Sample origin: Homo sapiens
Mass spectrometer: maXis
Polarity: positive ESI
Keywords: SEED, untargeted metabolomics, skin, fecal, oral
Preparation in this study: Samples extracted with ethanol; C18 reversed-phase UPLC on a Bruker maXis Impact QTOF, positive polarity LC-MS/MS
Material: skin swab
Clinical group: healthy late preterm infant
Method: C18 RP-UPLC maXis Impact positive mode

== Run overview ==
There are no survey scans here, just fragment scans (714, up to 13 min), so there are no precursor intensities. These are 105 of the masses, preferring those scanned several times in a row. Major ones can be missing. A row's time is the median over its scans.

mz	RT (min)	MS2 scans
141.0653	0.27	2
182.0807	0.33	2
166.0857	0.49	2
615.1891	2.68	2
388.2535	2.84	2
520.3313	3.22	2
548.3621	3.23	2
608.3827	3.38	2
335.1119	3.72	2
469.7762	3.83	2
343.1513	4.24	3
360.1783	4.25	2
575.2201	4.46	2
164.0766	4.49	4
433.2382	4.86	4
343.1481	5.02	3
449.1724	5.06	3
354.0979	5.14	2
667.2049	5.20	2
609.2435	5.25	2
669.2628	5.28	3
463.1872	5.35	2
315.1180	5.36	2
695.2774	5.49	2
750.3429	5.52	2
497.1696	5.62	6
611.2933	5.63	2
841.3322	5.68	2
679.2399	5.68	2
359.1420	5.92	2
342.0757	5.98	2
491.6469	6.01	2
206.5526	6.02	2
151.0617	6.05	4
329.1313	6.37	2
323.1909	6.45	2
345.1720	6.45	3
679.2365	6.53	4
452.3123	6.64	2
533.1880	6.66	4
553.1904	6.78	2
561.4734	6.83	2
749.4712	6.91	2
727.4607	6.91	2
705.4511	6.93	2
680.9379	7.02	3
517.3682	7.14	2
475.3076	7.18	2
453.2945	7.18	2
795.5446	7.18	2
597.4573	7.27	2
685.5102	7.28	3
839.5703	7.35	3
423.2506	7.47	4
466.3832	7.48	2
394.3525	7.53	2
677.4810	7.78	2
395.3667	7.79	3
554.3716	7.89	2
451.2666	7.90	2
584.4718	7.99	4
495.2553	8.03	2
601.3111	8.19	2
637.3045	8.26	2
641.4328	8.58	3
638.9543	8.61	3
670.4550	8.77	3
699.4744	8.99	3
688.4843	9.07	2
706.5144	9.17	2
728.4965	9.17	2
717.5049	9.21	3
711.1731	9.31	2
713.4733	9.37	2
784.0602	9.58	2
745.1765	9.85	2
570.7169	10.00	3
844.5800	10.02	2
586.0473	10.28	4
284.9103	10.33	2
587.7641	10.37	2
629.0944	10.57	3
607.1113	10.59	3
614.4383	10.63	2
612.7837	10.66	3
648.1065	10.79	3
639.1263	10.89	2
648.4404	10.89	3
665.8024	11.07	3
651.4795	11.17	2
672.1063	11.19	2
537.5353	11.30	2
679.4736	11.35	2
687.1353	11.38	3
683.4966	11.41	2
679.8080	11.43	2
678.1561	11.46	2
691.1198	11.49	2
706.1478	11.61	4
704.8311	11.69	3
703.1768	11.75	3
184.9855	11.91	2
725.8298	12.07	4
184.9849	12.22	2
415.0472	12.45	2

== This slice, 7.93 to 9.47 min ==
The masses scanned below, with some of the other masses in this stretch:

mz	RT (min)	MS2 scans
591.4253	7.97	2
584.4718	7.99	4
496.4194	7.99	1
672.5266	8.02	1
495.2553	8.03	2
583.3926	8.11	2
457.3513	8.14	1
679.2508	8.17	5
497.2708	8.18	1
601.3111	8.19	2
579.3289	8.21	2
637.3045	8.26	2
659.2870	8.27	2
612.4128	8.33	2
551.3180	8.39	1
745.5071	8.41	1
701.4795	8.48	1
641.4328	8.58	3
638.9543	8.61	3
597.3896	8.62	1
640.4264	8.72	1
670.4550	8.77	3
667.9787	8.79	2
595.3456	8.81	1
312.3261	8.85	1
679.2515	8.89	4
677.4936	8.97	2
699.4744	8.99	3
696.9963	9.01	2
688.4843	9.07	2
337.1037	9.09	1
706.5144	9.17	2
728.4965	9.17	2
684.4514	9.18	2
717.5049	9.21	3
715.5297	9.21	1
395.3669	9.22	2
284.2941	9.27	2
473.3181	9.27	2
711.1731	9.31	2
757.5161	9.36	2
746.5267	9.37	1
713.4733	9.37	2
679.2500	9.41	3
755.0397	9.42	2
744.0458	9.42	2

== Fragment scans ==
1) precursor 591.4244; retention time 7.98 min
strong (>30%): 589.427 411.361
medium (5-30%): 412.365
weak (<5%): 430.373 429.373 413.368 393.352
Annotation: Likely formula C35H58O7 ([M+H]+, ion C35H59O7+).

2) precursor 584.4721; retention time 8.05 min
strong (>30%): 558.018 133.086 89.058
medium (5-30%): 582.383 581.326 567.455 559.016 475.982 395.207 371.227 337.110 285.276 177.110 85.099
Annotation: Best ion formula, uncertain: C30H66NO9+. This scan alone may not settle the call.

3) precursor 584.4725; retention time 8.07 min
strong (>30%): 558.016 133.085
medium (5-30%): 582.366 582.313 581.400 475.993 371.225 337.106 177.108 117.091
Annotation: Best ion formula, uncertain: C30H66NO9+. This scan alone may not settle the call.

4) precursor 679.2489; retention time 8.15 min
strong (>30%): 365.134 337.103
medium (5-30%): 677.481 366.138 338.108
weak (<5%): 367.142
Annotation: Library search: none. Formula candidates: C29H43O18+, score 0.16.

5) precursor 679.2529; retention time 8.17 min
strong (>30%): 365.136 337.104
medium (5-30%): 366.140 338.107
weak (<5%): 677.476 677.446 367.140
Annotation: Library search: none. Formula candidates: C40H39O10+, score 0.22.

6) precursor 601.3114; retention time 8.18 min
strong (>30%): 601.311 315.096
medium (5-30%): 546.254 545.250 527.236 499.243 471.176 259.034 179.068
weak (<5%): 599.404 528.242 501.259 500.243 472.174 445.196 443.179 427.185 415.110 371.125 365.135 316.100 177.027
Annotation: Likely formula C28H51O10P ([M+Na]+, ion C28H51NaO10P+).
Peak assignments:
- 601.311 precursor
- 545.250 C24H43NaO10P+ loss of C4H8
- 527.236 C24H41NaO9P+ loss of C4H10O
- 471.176 C20H33NaO9P+
- 443.179 C19H33NaO8P+
- 427.185 C19H33NaO7P+
- 177.027 C4H11NaO4P+

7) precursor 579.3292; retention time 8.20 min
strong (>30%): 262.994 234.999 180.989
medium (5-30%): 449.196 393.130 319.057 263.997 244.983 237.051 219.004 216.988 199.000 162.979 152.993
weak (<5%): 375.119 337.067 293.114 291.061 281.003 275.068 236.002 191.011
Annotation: Comes out with scan 6, and the two masses fit one molecule, C28H51O10P, as [M+Na]+ there and [M+H]+ here. The ion is then C28H52O10P+.
Peak assignments:
- 449.196 C20H34O9P+
- 393.130 C16H26O9P+
- 244.983 C8H6O7P+
- 216.988 C7H6O6P+
- 180.989 C4H6O6P+
- 162.979 C4H4O5P+
- 152.993 C3H6O5P+

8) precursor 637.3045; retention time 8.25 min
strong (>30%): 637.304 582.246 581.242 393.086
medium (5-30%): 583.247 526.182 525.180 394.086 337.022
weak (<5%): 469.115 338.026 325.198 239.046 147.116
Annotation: Best ion formula, uncertain: C33H51O8P2+.
Peak assignments:
- 637.304 precursor
- 581.242 C29H43O8P2+ loss of C4H8
- 525.180 C25H35O8P2+
- 469.115 C21H27O8P2+
- 393.086 C15H23O8P2+
- 147.116 C11H15+

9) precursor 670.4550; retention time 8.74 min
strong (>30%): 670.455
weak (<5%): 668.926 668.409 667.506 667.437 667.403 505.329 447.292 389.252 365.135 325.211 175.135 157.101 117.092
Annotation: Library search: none. No formula scored well. By mass alone: 157.101 C12H13+, 117.092 C6H13O2+.

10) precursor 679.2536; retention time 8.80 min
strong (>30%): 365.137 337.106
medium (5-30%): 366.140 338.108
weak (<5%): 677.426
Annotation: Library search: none. Formula candidates: C40H39O10+, score 0.17.

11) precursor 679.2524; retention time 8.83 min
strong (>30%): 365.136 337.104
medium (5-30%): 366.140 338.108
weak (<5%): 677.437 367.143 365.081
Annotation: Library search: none. Formula candidates: C40H39O10+, score 0.19.

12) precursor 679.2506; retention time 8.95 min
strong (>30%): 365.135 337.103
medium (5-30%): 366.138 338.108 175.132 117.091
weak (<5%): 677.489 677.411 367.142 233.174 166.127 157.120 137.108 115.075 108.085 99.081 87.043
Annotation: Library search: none. Formula candidates: C40H39O10+, score 0.11.

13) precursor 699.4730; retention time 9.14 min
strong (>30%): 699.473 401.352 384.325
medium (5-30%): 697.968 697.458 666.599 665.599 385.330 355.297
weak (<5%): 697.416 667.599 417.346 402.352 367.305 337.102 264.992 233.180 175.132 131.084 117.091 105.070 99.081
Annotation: A weak lead: PC 30:4, C38H68NO8P, [M+H]+. What was isolated is the M+1 isotope of that ion.

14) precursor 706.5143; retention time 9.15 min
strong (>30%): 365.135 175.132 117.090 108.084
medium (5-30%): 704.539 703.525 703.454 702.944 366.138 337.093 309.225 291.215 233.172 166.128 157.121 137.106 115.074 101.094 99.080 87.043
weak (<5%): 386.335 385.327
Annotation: Best ion formula, uncertain: C41H73NO6P+. This ion alone may not settle the call.

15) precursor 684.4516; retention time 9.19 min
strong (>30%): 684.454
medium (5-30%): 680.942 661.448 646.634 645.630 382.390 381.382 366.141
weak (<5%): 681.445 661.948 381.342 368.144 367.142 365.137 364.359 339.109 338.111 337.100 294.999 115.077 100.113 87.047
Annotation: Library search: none. No formula scored well. By mass alone: 115.077 C6H11O2+, 100.113 C6H14N+.

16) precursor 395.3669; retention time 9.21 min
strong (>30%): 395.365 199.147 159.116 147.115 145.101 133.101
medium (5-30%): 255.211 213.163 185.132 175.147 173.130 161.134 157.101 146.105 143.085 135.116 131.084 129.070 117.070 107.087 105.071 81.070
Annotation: Best ion formula, uncertain: C29H47+. Likely class: Steroids and steroid derivatives.
Peak assignments:
- 395.365 precursor
- 255.211 C19H27+
- 213.163 C16H21+
- 199.147 C15H19+
- 185.132 C14H17+
- 175.147 C13H19+
- 173.130 C13H17+
- 161.134 C12H17+
- 159.116 C12H15+
- 157.101 C12H13+
- 147.115 C11H15+
- 145.101 C11H13+
- 143.085 C11H11+
- 135.116 C10H15+
- 133.101 C10H13+
- 131.084 C10H11+
- 129.070 C10H9+
- 117.070 C9H9+
- 107.087 C8H11+
- 105.071 C8H9+
- 81.070 C6H9+
Chance of each structure:
- Ikshusterol, CCC(CCC(C)C1CCC2C3C(O)C=C4CC(O)CCC4(C)C3CCC12C)C(C)C as [M+H-2H2O]+ (0.19)
- Stigmast-4-ene-3,6-diol, CCC(CCC(C)C1CCC2C3CC(O)C4=CC(O)CCC4(C)C3CCC12C)C(C)C as [M+H-2H2O]+ (0.04)
- CCC(CCC(C)C1CCC2C3C=CC4=CC=CCC4(C)C3CCC12C)C(C)C as [M+H]+ (0.04)
- none of these (0.73)

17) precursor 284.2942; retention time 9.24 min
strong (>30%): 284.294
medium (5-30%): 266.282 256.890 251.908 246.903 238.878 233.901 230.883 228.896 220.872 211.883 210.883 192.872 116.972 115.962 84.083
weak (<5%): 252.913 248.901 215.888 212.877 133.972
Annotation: Composition C18H38NO+; not identified further. This scan alone may not settle the call. Much of the strong signal is not assigned to this ion.

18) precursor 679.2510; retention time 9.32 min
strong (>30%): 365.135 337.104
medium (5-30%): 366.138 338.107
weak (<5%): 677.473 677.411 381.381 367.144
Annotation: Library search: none. Formula candidates: C40H39O10+, score 0.14.

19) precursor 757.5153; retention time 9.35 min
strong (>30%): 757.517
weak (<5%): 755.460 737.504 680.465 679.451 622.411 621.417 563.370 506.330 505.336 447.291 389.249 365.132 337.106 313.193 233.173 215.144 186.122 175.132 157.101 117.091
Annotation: Best ion formula, uncertain: C43H75NaO7P+. This ion alone may not settle the call.
Peak assignments:
- 757.517 precursor
- 233.173 C12H25O4+
- 215.144 C15H19O+
- 175.132 C9H19O3+
- 157.101 C12H13+
- 117.091 C6H13O2+

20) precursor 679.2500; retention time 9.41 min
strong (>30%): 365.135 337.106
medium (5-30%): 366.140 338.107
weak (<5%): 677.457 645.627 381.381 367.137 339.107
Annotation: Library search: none. Formula candidates: C29H43O18+, score 0.08.

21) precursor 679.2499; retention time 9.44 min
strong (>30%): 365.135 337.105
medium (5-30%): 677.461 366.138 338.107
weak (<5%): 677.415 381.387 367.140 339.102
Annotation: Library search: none. Formula candidates: C29H43O18+, score 0.12.

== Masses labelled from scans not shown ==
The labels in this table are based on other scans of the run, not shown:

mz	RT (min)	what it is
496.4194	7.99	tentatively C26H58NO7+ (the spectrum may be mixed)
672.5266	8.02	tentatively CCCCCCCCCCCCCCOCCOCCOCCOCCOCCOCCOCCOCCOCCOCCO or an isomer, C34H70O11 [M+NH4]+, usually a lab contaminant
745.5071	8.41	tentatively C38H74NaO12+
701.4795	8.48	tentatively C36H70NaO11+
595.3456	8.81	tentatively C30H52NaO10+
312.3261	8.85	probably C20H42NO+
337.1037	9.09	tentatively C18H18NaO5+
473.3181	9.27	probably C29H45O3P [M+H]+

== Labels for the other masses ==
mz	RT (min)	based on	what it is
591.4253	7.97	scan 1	probably C35H58O7 [M+H]+
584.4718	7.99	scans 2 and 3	tentatively C30H66NO9+
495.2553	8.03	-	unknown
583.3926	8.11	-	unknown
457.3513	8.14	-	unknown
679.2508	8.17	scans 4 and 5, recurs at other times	unknown (perhaps background, or a peak's tail)
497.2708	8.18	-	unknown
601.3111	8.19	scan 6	probably C28H51O10P [M+Na]+
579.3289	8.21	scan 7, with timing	probably [M+H]+ of the molecule that gives 601.3111 (C28H51O10P)
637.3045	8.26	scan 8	tentatively C33H51O8P2+
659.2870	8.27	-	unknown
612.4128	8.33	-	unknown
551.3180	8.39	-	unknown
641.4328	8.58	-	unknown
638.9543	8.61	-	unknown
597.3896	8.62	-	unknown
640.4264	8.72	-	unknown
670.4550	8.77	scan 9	unknown
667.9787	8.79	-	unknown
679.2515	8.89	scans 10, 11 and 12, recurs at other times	unknown (perhaps background, or a peak's tail)
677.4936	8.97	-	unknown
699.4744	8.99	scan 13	perhaps an isotope peak of C38H69NO8P+
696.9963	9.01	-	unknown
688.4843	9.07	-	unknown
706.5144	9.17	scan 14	tentatively C41H73NO6P+
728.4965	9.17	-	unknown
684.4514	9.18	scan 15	unknown
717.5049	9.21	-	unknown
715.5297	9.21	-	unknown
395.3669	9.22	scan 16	tentatively C29H47+
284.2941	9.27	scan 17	probably C18H38NO+ (the spectrum may be mixed)
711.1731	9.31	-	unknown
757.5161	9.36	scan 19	tentatively C43H75NaO7P+
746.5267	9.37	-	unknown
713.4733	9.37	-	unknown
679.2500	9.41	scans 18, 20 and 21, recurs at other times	unknown (perhaps background, or a peak's tail)
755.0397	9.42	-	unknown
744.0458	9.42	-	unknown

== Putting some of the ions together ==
- At 8.19 min, 2 masses probably come from one molecule, C28H51O10P: 601.3111 [M+Na]+ and 579.3289 [M+H]+.